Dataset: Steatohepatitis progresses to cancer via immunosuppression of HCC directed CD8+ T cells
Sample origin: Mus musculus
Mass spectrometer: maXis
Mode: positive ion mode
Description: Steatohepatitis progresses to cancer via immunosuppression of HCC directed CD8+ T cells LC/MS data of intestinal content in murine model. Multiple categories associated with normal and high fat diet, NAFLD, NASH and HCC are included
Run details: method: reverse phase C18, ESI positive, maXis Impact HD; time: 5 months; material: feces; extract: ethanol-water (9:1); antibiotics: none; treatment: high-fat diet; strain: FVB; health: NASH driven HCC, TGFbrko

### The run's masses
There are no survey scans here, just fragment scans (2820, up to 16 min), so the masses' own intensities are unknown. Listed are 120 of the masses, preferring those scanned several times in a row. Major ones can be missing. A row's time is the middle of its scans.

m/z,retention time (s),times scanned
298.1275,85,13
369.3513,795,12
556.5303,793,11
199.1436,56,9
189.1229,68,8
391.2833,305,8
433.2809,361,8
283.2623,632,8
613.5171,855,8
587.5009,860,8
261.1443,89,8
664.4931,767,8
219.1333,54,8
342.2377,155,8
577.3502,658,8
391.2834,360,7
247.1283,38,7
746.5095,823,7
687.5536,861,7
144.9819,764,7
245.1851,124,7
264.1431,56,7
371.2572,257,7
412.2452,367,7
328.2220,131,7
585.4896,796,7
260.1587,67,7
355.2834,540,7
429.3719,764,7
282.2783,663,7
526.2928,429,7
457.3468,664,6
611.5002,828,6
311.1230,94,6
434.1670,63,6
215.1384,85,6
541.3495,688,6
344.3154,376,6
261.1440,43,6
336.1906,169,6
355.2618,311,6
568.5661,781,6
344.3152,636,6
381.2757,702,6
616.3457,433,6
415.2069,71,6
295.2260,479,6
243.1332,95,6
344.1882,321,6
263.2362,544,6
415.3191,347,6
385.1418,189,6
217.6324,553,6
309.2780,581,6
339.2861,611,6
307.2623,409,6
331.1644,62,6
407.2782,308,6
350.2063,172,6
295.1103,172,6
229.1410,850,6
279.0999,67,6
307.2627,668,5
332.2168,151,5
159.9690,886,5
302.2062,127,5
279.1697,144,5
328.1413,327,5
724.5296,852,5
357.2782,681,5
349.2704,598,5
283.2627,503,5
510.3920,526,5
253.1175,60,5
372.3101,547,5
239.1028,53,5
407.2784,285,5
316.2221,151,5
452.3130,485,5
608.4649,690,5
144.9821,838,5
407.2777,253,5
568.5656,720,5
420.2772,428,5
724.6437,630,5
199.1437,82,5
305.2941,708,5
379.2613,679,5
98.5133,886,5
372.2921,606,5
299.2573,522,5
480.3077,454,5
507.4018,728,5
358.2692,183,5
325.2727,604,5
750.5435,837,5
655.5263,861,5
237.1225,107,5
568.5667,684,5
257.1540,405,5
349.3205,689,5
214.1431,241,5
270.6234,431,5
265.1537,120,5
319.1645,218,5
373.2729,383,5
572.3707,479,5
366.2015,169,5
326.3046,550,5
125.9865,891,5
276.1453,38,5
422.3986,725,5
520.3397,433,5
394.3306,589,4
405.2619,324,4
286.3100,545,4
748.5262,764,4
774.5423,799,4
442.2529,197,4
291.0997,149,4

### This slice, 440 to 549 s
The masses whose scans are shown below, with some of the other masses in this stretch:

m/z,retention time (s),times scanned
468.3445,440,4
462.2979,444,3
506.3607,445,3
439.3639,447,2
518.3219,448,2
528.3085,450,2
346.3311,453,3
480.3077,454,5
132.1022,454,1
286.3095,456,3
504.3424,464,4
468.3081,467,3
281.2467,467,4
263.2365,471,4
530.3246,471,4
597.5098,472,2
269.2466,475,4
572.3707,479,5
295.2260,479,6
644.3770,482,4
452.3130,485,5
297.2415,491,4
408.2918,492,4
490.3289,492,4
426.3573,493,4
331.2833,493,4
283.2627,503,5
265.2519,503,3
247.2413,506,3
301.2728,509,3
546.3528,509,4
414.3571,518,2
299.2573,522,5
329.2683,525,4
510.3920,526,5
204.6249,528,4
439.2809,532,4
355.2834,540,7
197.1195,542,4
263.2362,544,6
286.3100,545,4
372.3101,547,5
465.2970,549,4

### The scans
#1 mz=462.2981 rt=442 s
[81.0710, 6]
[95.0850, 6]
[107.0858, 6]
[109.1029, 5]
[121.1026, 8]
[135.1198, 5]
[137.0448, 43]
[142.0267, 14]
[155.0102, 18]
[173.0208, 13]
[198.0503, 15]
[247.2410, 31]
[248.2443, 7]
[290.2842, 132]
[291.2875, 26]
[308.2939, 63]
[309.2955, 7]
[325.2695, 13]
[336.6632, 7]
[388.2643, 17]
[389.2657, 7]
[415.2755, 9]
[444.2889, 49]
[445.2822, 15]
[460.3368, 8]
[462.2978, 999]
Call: Tentatively the lipid LPE O-18:3 (C23H44NO6P, [M+H]+). This scan alone may not settle the call. Estimated probability 0.51.
Peaks: 81.0710 C6H9+; 95.0850 C7H11+; 107.0858 C8H11+; 142.0267 C2H9NO4P+; 155.0102 C3H8O5P+; 173.0208 C3H10O6P+; 290.2842 C20H36N+; 308.2939 C20H38NO+; 444.2889 C23H43NO5P+ (H2O lost); 462.2978 C23H45NO6P+ (precursor)

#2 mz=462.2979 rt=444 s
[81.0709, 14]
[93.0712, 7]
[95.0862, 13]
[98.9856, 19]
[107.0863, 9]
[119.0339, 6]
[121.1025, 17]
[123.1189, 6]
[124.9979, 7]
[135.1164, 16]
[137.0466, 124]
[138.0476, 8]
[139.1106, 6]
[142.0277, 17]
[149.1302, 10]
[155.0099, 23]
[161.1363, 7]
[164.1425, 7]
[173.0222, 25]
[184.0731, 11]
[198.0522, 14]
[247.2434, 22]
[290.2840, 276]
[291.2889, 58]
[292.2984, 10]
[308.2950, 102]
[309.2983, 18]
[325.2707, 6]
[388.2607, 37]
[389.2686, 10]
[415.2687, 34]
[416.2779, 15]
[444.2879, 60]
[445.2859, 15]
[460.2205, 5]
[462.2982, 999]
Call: Probably LPE O-18:3, C23H44NO6P, as [M+H]+. Estimated probability 0.84.
Peaks: 81.0709 C6H9+; 95.0862 C7H11+; 135.1164 C10H15+; 137.0466 C7H7NO2+•; 155.0099 C3H8O5P+; 173.0222 C3H10O6P+; 184.0731 C5H15NO4P+; 198.0522 C5H13NO5P+; 247.2434 C18H31+; 290.2840 C20H36N+; 308.2950 C20H38NO+; 388.2607 C20H39NO4P+ (C3H6O2 lost); 444.2879 C23H43NO5P+ (H2O lost); 462.2982 C23H45NO6P+ (precursor)

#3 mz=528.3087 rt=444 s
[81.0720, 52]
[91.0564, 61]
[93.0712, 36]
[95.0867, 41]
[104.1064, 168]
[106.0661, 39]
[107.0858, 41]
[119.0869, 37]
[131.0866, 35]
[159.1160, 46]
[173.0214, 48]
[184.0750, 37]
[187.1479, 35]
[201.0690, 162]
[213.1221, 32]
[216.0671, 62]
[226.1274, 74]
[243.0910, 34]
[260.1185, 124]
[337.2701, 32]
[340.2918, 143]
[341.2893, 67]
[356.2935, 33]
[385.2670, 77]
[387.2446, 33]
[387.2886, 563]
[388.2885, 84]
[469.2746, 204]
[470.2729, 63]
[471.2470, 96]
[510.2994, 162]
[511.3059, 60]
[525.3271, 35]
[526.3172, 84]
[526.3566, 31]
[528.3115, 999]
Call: Best ion formula, uncertain: C27H47NO7P+. Estimated probability 0.80. Class: Glycerophospholipids.
Peaks: 104.1064 C5H14NO+; 106.0661 C7H8N+; 107.0858 C8H11+; 131.0866 C10H11+; 173.0214 C3H10O6P+; 187.1479 C14H19+; 216.0671 C12H10NO3+; 387.2886 C25H39O3+; 469.2746 C25H42O6P+ (C2H5NO lost); 510.2994 C27H45NO6P+ (H2O lost); 511.3059 C27H46NO6P+•; 528.3115 C27H47NO7P+ (precursor)

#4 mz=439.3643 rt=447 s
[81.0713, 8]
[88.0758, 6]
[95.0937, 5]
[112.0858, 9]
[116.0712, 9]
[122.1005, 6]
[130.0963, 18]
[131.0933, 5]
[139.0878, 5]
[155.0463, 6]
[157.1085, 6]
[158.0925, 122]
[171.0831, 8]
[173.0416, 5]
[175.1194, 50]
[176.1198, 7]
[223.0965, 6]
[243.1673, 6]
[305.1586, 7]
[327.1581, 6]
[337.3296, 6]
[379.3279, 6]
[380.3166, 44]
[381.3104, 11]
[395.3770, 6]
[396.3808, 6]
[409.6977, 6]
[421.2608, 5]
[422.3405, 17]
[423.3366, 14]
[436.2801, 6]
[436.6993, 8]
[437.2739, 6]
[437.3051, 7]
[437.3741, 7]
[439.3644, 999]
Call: Tentatively the lipid FA 18:1 amide of arginine (C24H46N4O3, [M+H]+). Estimated probability 0.59.
Peaks: 88.0758 C4H10NO+; 116.0712 C5H10NO2+; 131.0933 C4H11N4O+; 139.0878 C7H11N2O+; 155.0463 C6H7N2O3+; 157.1085 C6H13N4O+; 158.0925 C6H12N3O2+; 175.1194 C6H15N4O2+; 380.3166 C23H42NO3+ (CH5N3 lost); 381.3104 C22H41N2O3+ (C2H6N2 lost); 395.3770 C23H47N4O+ (CO2 lost); 422.3405 C24H44N3O3+ (NH3 lost); 439.3644 C24H47N4O3+ (precursor)

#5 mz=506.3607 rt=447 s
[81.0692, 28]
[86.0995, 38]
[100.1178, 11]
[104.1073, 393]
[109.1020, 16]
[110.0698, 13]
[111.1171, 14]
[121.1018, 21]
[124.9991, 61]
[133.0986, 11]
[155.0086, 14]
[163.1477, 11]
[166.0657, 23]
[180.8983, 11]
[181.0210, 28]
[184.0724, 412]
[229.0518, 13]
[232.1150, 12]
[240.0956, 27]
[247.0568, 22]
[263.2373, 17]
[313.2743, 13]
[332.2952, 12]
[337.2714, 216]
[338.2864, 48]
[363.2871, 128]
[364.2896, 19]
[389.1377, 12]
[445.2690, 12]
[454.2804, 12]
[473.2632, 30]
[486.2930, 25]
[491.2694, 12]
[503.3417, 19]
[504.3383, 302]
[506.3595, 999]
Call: Composition C26H53NO6P+; not identified further. This scan alone may not settle the call.

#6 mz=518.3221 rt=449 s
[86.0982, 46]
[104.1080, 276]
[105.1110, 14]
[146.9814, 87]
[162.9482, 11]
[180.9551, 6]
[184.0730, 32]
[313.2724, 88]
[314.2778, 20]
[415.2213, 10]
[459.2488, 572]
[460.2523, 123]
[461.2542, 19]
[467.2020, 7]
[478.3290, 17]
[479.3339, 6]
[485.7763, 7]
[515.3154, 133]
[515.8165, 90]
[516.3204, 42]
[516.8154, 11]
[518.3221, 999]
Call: Tentatively the lipid LPC 16:0 (C24H50NO7P, [M+Na]+). Estimated probability 0.68.
Peaks: 104.1080 C5H14NO+; 146.9814 C2H5NaO4P+; 459.2488 C21H41NaO7P+ (C3H9N lost); 518.3221 C24H50NNaO7P+ (precursor)

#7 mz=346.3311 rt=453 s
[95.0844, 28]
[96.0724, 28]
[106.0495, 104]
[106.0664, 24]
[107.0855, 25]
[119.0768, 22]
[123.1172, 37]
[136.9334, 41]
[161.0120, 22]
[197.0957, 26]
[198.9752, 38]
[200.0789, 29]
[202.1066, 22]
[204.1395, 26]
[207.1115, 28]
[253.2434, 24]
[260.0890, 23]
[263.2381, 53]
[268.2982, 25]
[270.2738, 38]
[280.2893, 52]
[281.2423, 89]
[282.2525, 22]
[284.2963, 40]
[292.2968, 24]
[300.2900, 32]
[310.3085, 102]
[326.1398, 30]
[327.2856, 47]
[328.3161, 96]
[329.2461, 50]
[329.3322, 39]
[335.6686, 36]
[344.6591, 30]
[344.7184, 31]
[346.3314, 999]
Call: Best ion formula, uncertain: C20H44NO3+.

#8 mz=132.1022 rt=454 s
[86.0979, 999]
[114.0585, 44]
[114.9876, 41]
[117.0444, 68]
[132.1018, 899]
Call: Best ion formula, uncertain: C6H14NO2+.

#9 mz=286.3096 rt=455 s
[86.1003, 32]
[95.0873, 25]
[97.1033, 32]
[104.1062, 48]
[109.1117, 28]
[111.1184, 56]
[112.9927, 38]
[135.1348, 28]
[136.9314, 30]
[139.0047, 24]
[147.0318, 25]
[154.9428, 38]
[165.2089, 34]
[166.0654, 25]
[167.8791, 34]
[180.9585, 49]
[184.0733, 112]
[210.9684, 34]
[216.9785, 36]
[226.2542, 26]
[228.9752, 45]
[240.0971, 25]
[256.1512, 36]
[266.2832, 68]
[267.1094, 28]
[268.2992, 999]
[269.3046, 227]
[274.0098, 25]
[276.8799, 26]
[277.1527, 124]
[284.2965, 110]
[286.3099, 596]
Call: Tentatively the lipid SPB 18:0;O (C18H39NO, [M+H]+). This scan alone may not settle the call. Estimated probability 0.56.
Peaks: 268.2992 C18H38N+ (H2O lost); 286.3099 C18H40NO+ (precursor)

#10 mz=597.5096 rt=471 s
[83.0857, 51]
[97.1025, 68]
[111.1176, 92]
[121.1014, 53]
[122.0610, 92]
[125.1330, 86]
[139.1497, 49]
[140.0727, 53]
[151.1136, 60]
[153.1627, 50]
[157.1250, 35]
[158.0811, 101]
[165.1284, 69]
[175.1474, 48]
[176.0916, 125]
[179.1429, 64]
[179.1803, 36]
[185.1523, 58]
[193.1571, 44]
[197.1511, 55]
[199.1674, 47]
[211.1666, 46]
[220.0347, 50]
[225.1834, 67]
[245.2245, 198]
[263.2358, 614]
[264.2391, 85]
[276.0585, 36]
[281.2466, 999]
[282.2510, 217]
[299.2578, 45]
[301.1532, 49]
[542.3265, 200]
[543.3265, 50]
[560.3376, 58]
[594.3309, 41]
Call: By mass alone: 165.1284 C11H17O+, 125.1330 C9H17+, 122.0610 C7H8NO+, 121.1014 C9H13+, 111.1176 C8H15+, 83.0857 C6H11+.

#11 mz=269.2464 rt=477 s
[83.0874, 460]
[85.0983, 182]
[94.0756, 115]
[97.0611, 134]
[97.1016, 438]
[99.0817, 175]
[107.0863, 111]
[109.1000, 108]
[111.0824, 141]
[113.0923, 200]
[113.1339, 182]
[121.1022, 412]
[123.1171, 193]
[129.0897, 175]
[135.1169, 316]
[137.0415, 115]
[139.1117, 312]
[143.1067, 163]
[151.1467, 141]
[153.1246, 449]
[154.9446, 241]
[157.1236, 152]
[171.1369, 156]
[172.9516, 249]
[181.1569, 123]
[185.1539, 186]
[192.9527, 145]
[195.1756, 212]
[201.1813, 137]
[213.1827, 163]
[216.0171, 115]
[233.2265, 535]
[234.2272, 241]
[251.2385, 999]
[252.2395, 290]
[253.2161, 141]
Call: Mass differences fit 2 H2O to 233.2265. By mass alone: 123.1171 C9H15+, 97.1016 C7H13+.

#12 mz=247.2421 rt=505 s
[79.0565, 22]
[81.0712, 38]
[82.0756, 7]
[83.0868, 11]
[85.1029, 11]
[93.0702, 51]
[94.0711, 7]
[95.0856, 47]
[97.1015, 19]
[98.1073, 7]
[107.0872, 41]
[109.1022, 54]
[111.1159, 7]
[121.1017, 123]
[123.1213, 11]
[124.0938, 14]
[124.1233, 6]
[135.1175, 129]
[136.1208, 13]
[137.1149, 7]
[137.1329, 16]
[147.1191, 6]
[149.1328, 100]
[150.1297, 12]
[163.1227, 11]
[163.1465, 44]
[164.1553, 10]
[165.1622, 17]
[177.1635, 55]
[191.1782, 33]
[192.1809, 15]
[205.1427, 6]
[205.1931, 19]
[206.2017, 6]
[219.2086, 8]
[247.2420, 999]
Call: Composition C18H31+; not identified further. Estimated probability 1.00.
Peaks: 93.0702 C7H9+; 95.0856 C7H11+; 97.1015 C7H13+; 109.1022 C8H13+; 121.1017 C9H13+; 135.1175 C10H15+; 137.1329 C10H17+; 149.1328 C11H17+ (C7H14 lost); 177.1635 C13H21+ (C5H10 lost); 247.2420 C18H31+ (precursor)

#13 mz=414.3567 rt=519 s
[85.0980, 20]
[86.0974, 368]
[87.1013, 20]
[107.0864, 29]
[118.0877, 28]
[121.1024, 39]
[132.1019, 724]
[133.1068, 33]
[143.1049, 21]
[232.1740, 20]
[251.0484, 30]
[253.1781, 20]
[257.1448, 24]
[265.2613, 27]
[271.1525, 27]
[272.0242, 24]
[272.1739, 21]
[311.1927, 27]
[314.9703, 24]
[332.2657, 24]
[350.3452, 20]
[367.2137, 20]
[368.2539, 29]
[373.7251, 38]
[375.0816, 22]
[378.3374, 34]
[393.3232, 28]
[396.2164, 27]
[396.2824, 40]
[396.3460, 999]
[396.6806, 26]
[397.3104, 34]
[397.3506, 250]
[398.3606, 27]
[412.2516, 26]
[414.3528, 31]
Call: Composition C24H48NO4+; not identified further. Estimated probability 1.00. Class: Carboxylic acids and derivatives.
Peaks: 86.0974 C5H12N+; 132.1019 C6H14NO2+; 396.3460 C24H46NO3+ (H2O lost)

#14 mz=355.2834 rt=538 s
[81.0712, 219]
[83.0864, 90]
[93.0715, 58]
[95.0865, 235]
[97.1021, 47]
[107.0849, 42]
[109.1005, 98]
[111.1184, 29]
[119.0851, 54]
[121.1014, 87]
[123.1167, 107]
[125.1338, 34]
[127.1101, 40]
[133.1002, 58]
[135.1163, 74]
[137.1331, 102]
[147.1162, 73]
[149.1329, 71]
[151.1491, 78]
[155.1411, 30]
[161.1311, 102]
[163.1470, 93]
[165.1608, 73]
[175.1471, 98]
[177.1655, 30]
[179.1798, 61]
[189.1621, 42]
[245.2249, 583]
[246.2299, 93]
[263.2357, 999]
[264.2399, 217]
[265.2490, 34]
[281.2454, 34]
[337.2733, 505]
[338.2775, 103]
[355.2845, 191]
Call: Composition C21H39O4+; not identified further. This scan alone may not settle the call.

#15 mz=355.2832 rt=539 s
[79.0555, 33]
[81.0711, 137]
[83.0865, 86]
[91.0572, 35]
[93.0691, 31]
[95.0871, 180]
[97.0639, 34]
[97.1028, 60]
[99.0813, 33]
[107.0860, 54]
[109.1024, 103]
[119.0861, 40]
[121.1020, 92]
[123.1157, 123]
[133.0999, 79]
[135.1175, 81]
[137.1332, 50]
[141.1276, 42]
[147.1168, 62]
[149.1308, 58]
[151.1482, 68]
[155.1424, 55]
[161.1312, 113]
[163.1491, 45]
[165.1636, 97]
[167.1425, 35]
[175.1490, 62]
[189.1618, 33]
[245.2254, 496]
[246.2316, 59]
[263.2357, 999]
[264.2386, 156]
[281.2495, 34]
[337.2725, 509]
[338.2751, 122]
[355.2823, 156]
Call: Composition C21H39O4+; not identified further. This scan alone may not settle the call.

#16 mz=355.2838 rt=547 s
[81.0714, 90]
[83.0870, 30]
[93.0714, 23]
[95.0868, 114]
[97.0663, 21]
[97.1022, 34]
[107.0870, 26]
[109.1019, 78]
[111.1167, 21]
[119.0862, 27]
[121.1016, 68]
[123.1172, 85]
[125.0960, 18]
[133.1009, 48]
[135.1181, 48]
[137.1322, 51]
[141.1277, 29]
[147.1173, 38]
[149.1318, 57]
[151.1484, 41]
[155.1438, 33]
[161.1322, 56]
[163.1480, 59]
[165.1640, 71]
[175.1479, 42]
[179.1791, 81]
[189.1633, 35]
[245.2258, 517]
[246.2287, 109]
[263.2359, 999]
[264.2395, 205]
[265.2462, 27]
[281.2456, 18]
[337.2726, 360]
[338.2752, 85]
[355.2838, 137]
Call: [M+H]+ of MG 18:2, C21H38O4; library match, given at the level the spectrum supports. (monoacylglycerol).
Peaks: 97.1022 C7H13+; 109.1019 C8H13+; 111.1167 C8H15+; 119.0862 C9H11+; 121.1016 C9H13+; 123.1172 C9H15+; 133.1009 C10H13+; 137.1322 C10H17+; 141.1277 C9H17O+; 147.1173 C11H15+; 149.1318 C11H17+; 151.1484 C11H19+; 155.1438 C10H19O+; 161.1322 C12H17+; 163.1480 C12H19+; 165.1640 C12H21+; 175.1479 C13H19+; 179.1791 C13H23+; 189.1633 C14H21+; 245.2258 C18H29+; 337.2726 C21H37O3+ (H2O lost); 355.2838 C21H39O4+ (precursor)

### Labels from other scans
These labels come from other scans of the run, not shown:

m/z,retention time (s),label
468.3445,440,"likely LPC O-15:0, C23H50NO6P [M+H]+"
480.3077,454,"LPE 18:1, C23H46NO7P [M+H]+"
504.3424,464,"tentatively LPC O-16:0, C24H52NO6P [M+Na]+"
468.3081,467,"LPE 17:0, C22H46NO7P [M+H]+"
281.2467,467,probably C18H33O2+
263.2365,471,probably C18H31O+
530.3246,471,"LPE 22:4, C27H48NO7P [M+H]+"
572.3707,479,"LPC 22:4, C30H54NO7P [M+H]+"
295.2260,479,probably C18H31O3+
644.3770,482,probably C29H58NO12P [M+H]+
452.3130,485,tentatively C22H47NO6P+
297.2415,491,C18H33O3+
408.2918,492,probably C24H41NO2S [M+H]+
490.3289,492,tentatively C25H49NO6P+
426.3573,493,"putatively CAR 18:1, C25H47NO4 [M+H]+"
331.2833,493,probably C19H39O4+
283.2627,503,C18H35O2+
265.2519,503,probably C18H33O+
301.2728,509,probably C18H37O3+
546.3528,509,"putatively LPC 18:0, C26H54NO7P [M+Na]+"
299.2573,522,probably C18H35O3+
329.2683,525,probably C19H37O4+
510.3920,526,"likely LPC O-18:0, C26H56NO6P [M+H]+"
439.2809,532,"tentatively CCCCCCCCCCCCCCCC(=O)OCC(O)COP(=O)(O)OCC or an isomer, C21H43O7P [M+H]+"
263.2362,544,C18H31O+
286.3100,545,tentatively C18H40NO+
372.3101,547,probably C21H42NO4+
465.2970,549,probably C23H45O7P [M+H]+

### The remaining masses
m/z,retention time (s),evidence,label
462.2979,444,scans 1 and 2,"likely LPE O-18:3, C23H44NO6P [M+H]+"
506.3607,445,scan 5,probably C26H53NO6P+
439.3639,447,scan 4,"tentatively FA 18:1 amide of arginine, C24H46N4O3 [M+H]+"
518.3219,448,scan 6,"tentatively LPC 16:0, C24H50NO7P [M+Na]+"
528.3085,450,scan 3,tentatively C27H47NO7P+
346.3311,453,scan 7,tentatively C20H44NO3+
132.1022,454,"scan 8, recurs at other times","tentatively C6H14NO2+ (perhaps background, or a peak's tail)"
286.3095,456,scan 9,"tentatively SPB 18:0;O, C18H39NO [M+H]+"
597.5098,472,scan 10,unlabelled
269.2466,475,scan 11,unlabelled
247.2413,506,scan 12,C18H31+
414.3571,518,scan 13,C24H48NO4+
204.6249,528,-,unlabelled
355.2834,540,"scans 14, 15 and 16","putatively MG 18:2, C21H38O4 [M+H]+"
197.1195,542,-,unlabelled